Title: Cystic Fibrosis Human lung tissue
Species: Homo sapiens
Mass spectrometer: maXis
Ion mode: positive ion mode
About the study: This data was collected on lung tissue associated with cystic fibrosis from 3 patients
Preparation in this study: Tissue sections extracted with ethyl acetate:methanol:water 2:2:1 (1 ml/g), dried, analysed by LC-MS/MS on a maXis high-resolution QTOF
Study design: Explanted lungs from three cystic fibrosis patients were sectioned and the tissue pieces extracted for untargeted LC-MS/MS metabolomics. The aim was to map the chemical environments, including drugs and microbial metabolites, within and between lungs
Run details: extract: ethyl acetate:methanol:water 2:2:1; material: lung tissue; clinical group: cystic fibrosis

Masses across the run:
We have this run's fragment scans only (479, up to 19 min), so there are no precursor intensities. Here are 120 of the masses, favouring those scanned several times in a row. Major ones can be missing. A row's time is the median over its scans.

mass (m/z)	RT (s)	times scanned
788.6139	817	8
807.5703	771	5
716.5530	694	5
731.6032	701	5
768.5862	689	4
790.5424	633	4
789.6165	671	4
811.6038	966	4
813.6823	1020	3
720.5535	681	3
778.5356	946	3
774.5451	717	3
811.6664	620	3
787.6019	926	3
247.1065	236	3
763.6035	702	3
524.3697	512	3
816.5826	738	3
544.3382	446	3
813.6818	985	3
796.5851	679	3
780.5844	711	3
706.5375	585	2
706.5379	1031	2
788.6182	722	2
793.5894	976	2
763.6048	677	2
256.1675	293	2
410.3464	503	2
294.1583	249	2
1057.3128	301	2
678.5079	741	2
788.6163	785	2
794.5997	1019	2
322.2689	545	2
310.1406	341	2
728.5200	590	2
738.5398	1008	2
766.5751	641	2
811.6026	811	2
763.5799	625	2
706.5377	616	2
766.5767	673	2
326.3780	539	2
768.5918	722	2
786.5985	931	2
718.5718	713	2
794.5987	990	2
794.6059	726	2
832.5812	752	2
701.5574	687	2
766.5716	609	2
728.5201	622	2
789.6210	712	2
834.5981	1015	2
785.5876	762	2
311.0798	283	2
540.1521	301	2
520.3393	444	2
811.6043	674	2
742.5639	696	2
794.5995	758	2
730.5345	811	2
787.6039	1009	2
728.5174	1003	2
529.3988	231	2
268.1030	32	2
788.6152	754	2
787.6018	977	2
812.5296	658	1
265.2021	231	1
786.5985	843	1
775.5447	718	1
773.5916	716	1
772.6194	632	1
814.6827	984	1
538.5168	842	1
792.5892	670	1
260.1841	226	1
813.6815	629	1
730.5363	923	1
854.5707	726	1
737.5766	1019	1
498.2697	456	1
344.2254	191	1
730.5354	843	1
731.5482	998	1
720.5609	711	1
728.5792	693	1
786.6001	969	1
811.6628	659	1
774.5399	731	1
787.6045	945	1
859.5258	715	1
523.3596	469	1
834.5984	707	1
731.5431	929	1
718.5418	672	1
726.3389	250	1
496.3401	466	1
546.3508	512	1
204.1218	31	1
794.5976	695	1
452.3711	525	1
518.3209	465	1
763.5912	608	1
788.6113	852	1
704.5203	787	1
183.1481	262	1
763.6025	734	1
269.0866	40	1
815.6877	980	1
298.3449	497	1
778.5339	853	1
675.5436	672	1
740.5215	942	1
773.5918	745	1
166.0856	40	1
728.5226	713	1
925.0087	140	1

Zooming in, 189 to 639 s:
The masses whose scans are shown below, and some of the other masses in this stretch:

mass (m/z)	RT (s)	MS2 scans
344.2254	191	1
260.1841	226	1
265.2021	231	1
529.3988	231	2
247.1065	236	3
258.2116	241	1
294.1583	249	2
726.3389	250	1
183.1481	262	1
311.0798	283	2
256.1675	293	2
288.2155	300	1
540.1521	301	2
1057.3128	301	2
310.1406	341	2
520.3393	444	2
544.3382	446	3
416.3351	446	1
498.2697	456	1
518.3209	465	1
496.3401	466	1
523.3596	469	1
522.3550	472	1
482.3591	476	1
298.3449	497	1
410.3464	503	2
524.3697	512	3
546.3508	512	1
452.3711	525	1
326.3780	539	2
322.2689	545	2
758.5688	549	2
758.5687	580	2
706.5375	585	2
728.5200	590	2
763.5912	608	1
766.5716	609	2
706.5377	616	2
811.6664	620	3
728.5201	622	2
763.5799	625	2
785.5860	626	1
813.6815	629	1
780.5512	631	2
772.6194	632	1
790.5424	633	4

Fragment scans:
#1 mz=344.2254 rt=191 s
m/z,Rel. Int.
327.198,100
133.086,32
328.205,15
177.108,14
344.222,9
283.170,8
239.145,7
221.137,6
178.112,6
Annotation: [M+NH4]+ of C14H30O8, probably heptaethylene glycol, OCCOCCOCCOCCOCCOCCOCCO. A better scan would help confirm this. (p = 0.75).
Peak formulas, by exact mass:
327.198 C14H31O8+ (loss of NH3)
133.086 C6H13O3+ from *CCOCCOCCO
Structure candidates for C14H30O8 [M+NH4]+, most likely first:
0.75 heptaethylene glycol, OCCOCCOCCOCCOCCOCCOCCO
0.25 other

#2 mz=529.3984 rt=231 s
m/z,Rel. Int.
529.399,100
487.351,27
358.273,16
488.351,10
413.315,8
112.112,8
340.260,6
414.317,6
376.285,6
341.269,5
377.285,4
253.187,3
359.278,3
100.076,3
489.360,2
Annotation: Rocuronium, C=CC[N+]1(C2CC3C4CCC5CC(O)C(N6CCOCC6)CC5(C)C4CCC3(C)C2OC(C)=O)CCCC1; C32H53N2O4, [M]+. No standard was run. (p = 0.93). Class: Steroids and steroid derivatives.
Peak formulas, by exact mass:
529.399 C32H53N2O4+ precursor
487.351 C29H47N2O4+ (loss of C3H6)
414.317 C30H40N+
413.315 C26H41N2O2+ (loss of C6H12O2)
376.285 C23H38NO3+ (loss of C9H15NO)
358.273 C23H36NO2+ (loss of C9H17NO2)
341.269 C20H37O4+ (loss of C12H16N2)
112.112 C7H14N+
100.076 C5H10NO+ methylene-morpholinium
Structure candidates for C32H53N2O4 [M]+, most likely first:
0.93 Rocuronium, C=CC[N+]1(C2CC3C4CCC5CC(O)C(N6CCOCC6)CC5(C)C4CCC3(C)C2OC(C)=O)CCCC1
0.07 other

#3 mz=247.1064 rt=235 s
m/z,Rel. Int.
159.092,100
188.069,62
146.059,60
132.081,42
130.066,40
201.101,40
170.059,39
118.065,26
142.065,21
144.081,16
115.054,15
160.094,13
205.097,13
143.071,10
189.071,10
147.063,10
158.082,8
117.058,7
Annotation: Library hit: N-Acetyltryptophan; C13H14N2O3; [M+H]+; CC(=O)NC(Cc1c[nH]c2ccccc12)C(=O)O. Compound class: Carboxylic acids and derivatives.
Peak formulas, by exact mass:
205.097 C11H13N2O2+ (loss of C2H2O)
201.101 C12H13N2O+ (loss of CH2O2)
188.069 C11H10NO2+ from *C(Cc1c[nH]c2ccccc12)C(=O)O
170.059 C11H8NO+ (loss of C2H7NO2)
159.092 C10H11N2+ tryptophan immonium
146.059 C9H8NO+ (loss of C4H7NO2)
144.081 C10H10N+ (loss of C3H5NO3)
142.065 C10H8N+ (loss of C3H7NO3)
132.081 C9H10N+ from *Cc1c[nH]c2ccccc12
130.066 C9H8N+ indolylmethyl (quinolinium)
118.065 C8H8N+ from *c1c[nH]c2ccccc12
115.054 C9H7+ (loss of C4H8N2O3)

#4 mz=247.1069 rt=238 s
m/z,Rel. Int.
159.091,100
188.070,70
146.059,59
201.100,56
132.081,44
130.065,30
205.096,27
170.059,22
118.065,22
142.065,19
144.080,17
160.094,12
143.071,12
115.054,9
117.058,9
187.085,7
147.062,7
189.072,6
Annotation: Putatively N-Acetyltryptophan (C13H14N2O3, [M+H]+): [nH]1cc(CC(NC(C)=O)C(=O)O)c2ccccc12.
Peak formulas, by exact mass:
205.096 C11H13N2O2+ (loss of C2H2O)
201.100 C12H13N2O+ (loss of CH2O2)
188.070 C11H10NO2+ from *C(Cc1c[nH]c2ccccc12)C(=O)O
187.085 C11H11N2O+ (loss of C2H4O2)
170.059 C11H8NO+ (loss of C2H7NO2)
159.091 C10H11N2+ tryptophan immonium
146.059 C9H8NO+ (loss of C4H7NO2)
144.080 C10H10N+ (loss of C3H5NO3)
143.071 C7H11O3+ (loss of C6H4N2)
142.065 C10H8N+ (loss of C3H7NO3)
132.081 C9H10N+ from *Cc1c[nH]c2ccccc12
130.065 C9H8N+ indolylmethyl (quinolinium)
118.065 C8H8N+ from *c1c[nH]c2ccccc12
115.054 C9H7+ (loss of C4H8N2O3)

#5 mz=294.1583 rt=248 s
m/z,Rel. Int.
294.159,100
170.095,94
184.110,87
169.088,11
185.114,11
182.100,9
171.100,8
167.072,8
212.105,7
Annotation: [M+H]+ of ondansetron (C18H19N3O); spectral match. C1(Cn2ccnc2C)CCc2c(c3ccccc3n2C)C1=O. Compound class: Organoheterocyclic compounds > Indoles and derivatives.
Peak formulas, by exact mass:
294.159 C18H20N3O+ precursor
212.105 C14H14NO+ from *CC1CCc2c(c3ccccc3n2C)C1=O
184.110 C13H14N+ (loss of C5H6N2O)
170.095 C12H12N+ (loss of C6H8N2O)

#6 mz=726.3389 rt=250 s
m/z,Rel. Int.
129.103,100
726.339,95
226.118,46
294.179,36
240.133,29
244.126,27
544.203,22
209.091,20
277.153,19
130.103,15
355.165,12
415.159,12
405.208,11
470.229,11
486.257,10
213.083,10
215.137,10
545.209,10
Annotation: By mass alone: 129.103 C6H13N2O+.

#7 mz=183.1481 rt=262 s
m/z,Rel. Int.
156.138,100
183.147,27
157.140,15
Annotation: Ion formula C10H19N2O+; adduct and structure open. (p = 0.97).
Peak formulas, by exact mass:
183.147 C10H19N2O+ precursor
156.138 C9H18NO+ (loss of HCN)

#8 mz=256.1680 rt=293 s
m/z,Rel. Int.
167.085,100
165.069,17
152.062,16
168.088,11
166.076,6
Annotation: Ion formula C17H22NO+; adduct and structure open. (p = 1.00). Class: Benzene and substituted derivatives.
Peak formulas, by exact mass:
167.085 C13H11+ (loss of C4H11NO)

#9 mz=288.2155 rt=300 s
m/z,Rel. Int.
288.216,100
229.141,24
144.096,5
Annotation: Ion formula probably C15H30NO4+. A better scan would help confirm this. (p = 0.84).
Peak formulas, by exact mass:
288.216 C15H30NO4+ precursor
229.141 C12H21O4+ (loss of C3H9N)

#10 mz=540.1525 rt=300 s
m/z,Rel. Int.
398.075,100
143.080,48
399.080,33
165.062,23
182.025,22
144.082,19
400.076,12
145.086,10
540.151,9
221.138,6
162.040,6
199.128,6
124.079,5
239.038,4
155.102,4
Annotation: Likely piperacillin, CCN1CCN(C(=O)NC(C(=O)NC2C(=O)N3C2SC(C)(C)C3C(=O)O)c2ccccc2)C(=O)C1=O or a close isomer (C23H27N5O7S, [M+Na]+). (p = 0.85).
Peak formulas, by exact mass:
540.151 C23H27N5NaO7S+ precursor
182.025 C6H9NNaO2S+

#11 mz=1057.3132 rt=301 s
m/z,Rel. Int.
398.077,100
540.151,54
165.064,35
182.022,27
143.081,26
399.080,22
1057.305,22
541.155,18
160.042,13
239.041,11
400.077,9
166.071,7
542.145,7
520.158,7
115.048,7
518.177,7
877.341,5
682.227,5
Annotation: Elutes with scan 10, and together they fit one molecule, C23H27N5O7S, as [M+Na]+ there and [2M+Na]+ here. That would make the ion C46H54N10NaO14S2+.
Peak formulas, by exact mass:
1057.305 C46H54N10NaO14S2+ precursor
160.042 C6H10NO2S+
143.081 C6H11N2O2+

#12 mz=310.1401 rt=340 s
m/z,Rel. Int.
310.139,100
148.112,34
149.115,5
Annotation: [M+H]+ of C17H18F3NO, probably Fluoxetine, CNCCC(Oc1ccc(C(F)(F)F)cc1)c1ccccc1. (p = 0.81). Class: Benzene and substituted derivatives.
Structure candidates for C17H18F3NO [M+H]+, most likely first:
0.81 Fluoxetine, CNCCC(Oc1ccc(C(F)(F)F)cc1)c1ccccc1
0.19 other

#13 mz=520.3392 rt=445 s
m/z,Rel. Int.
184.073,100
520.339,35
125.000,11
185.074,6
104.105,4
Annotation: Fragments are those of a lysophosphatidylcholine. Mass fits LPC 18:2, C26H50NO7P, as [M+H]+.

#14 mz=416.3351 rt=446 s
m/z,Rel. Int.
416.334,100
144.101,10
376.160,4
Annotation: Tentatively the lipid CAR 16:0;O (C23H45NO5, [M+H]+). A better scan would help confirm this. (p = 0.68).
Peak formulas, by exact mass:
416.334 C23H46NO5+ precursor
144.101 C7H14NO2+

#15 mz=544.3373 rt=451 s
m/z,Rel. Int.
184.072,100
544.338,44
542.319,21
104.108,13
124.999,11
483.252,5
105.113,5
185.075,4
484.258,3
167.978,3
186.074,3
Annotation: Fragments are those of a lysophosphatidylcholine. Mass fits LPC 20:4, C28H50NO7P, as [M+H]+. The chain is known only by its carbons and double bonds.
Peak formulas, by exact mass:
544.338 C28H51NO7P+ precursor
104.108 C5H14NO+

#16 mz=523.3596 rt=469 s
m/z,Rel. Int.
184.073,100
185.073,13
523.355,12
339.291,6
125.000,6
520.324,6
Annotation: Ion formula C26H53NO7P+; adduct and structure open. (p = 0.95) Class: Glycerophospholipids. The selected precursor is its M+1 isotope peak.

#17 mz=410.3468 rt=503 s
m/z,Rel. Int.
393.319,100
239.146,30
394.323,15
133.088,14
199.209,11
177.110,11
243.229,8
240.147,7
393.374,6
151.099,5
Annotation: Likely formula C21H44O6 ([M+NH4]+, ion C21H48NO6+). (p = 0.98).
Peak formulas, by exact mass:
393.319 C21H45O6+ (loss of NH3)
Structure candidates for C21H44O6 [M+NH4]+, most likely first:
0.45 2-[2-[2-[2-(2-undecoxyethoxy)ethoxy]ethoxy]ethoxy]ethanol, CCCCCCCCCCCOCCOCCOCCOCCOCCO
0.09 CC(C)CCCCCCCCOCCOCCOCCOCCOCCO
0.07 CCC(C)CCCCCCCOCCOCCOCCOCCOCCO
0.04 CCCCCCCC(C)CCOCCOCCOCCOCCOCCO
0.35 other

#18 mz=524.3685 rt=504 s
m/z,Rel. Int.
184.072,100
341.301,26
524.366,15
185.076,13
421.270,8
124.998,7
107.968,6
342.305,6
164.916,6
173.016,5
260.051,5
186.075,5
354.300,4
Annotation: Ion formula C26H55NO7P+; adduct and structure open. (p = 1.00). Class: Glycerophospholipids.
Peak formulas, by exact mass:
524.366 C26H55NO7P+ precursor
421.270 C21H42O6P+ (loss of C5H13NO)
354.300 C21H40NO3+

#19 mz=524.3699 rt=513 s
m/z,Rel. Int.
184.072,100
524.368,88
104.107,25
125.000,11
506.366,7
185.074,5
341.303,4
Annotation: LPC 18:0, C26H54NO7P, [M+H]+; lysophosphatidylcholine by its class-specific fragments. The spectrum gives chain length, not branching or attachment site.
Peak formulas, by exact mass:
524.368 C26H55NO7P+ precursor
341.303 C21H41O3+ (loss of C5H14NO4P)
104.107 C5H14NO+

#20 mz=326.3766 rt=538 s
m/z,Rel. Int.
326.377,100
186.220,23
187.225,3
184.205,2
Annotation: Didecyl-dimethylammonium, CCCCCCCCCC[N+](C)(C)CCCCCCCCCC or a close isomer (C22H48N, [M]+). (p = 0.96).
Peak formulas, by exact mass:
326.377 C22H48N+ precursor
186.220 C12H28N+ (loss of C10H20)
184.205 C12H26N+ (loss of C10H22)

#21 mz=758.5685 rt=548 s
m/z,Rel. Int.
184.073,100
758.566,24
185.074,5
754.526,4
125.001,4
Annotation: Level 3: PC 34:2 | C42H80NO8P | [M+H]+.

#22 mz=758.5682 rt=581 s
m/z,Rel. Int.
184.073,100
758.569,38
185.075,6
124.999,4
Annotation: Level 3: PC 34:2 | C42H80NO8P | [M+H]+.

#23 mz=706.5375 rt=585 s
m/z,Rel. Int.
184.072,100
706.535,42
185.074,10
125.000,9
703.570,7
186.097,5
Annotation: Lipid: PC 30:0 (C38H76NO8P, [M+H]+).

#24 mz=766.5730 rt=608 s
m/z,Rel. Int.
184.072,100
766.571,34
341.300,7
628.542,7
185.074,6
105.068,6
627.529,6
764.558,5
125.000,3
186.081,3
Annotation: Ion formula C44H81NO7P+; adduct and structure open. (p = 1.00).
Peak formulas, by exact mass:
766.571 C44H81NO7P+ precursor
628.542 C37H75NO4P+ (loss of C7H6O3)
105.068 C8H9+

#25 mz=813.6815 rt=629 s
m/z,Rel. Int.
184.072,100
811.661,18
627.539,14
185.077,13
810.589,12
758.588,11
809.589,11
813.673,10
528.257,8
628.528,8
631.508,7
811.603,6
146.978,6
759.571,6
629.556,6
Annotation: Probably SM 42:2;O2, C47H93N2O6P, as [M+H]+. (p = 0.85).
Peak formulas, by exact mass:
813.673 C47H94N2O6P+ precursor
631.508 C36H72O6P+ (loss of C11H22N2)

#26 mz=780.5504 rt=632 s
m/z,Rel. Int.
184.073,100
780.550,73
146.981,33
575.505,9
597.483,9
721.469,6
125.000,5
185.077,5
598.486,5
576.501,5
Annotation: Ion formula probably C42H80NNaO8P+. (p = 0.62). Class: Glycerophospholipids.
Peak formulas, by exact mass:
780.550 C42H80NNaO8P+ precursor
146.981 C2H5NaO4P+

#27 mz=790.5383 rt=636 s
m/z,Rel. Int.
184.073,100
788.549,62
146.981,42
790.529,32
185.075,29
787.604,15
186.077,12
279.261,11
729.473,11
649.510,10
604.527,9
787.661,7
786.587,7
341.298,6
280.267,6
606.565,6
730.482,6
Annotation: Ion formula probably C45H77NO8P+.

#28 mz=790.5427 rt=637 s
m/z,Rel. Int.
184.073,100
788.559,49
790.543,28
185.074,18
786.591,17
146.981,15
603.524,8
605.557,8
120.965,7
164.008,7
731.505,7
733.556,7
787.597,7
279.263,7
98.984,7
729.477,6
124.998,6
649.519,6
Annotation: Ion formula probably C45H77NO8P+. A better scan would help confirm this. (p = 0.88).
Peak formulas, by exact mass:
790.543 C45H77NO8P+ precursor
729.477 C43H70O7P+ (loss of C2H7NO)
649.519 C43H69O4+ (loss of C2H8NO4P)
98.984 H4O4P+

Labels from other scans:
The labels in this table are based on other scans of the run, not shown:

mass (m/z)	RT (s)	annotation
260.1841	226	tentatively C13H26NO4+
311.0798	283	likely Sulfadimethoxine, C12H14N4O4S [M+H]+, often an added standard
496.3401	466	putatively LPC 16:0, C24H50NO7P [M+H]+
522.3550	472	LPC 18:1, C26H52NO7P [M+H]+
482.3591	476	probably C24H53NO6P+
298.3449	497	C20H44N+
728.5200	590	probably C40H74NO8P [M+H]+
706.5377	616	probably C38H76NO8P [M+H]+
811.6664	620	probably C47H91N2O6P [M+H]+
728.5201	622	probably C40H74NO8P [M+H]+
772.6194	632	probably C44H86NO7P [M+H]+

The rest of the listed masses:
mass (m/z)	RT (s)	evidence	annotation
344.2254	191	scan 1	likely heptaethylene glycol, C14H30O8 [M+NH4]+, usually a lab contaminant
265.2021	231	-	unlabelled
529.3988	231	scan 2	Rocuronium, C32H53N2O4 [M]+
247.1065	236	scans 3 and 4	putatively N-Acetyltryptophan, C13H14N2O3 [M+H]+
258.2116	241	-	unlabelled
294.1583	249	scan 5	putatively ondansetron, C18H19N3O [M+H]+
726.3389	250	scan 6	unlabelled
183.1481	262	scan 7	C10H19N2O+
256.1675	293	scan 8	C17H22NO+
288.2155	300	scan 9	tentatively C15H30NO4+
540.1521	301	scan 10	likely piperacillin or an isomer, C23H27N5O7S [M+Na]+
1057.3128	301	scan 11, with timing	probably [2M+Na]+ of the molecule that gives 540.1521 (likely piperacillin or an isomer)
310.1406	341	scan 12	likely Fluoxetine, C17H18F3NO [M+H]+
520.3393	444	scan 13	LPC 18:2, C26H50NO7P [M+H]+
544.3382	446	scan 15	LPC 20:4, C28H50NO7P [M+H]+
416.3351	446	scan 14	tentatively CAR 16:0;O, C23H45NO5 [M+H]+
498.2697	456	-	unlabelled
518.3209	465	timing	probably [M+Na]+ of the molecule that gives 496.3401 (putatively LPC 16:0)
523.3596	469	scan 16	perhaps an isotope peak of C26H53NO7P+
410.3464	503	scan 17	probably C21H44O6 [M+NH4]+
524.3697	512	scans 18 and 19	LPC 18:0, C26H54NO7P [M+H]+
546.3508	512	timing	probably [M+Na]+ of the molecule that gives 524.3697 (LPC 18:0)
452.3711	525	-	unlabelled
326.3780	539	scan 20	Didecyl-dimethylammonium or an isomer, C22H48N [M]+, usually a lab contaminant
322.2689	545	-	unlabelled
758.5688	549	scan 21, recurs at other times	PC 34:2, C42H80NO8P [M+H]+ (perhaps background, or a peak's tail)
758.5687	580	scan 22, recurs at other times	PC 34:2, C42H80NO8P [M+H]+ (perhaps background, or a peak's tail)
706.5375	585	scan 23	PC 30:0, C38H76NO8P [M+H]+
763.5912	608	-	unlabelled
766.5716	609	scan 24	C44H81NO7P+
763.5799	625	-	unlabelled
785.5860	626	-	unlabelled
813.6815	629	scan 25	likely SM 42:2;O2, C47H93N2O6P [M+H]+
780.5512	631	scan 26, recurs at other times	tentatively C42H80NNaO8P+ (perhaps background, or a peak's tail)
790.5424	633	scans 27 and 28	tentatively C45H77NO8P+

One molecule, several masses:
- At 301 s, 2 masses probably come from one molecule, likely piperacillin or an isomer (C23H27N5O7S): 540.1521 [M+Na]+ and 1057.3128 [2M+Na]+.
- At 466 s, 2 masses probably come from one molecule, putatively LPC 16:0 (C24H50NO7P): 496.3401 [M+H]+ and 518.3209 [M+Na]+.
- At 512 s, 2 masses probably come from one molecule, LPC 18:0 (C26H54NO7P): 524.3697 [M+H]+ and 546.3508 [M+Na]+.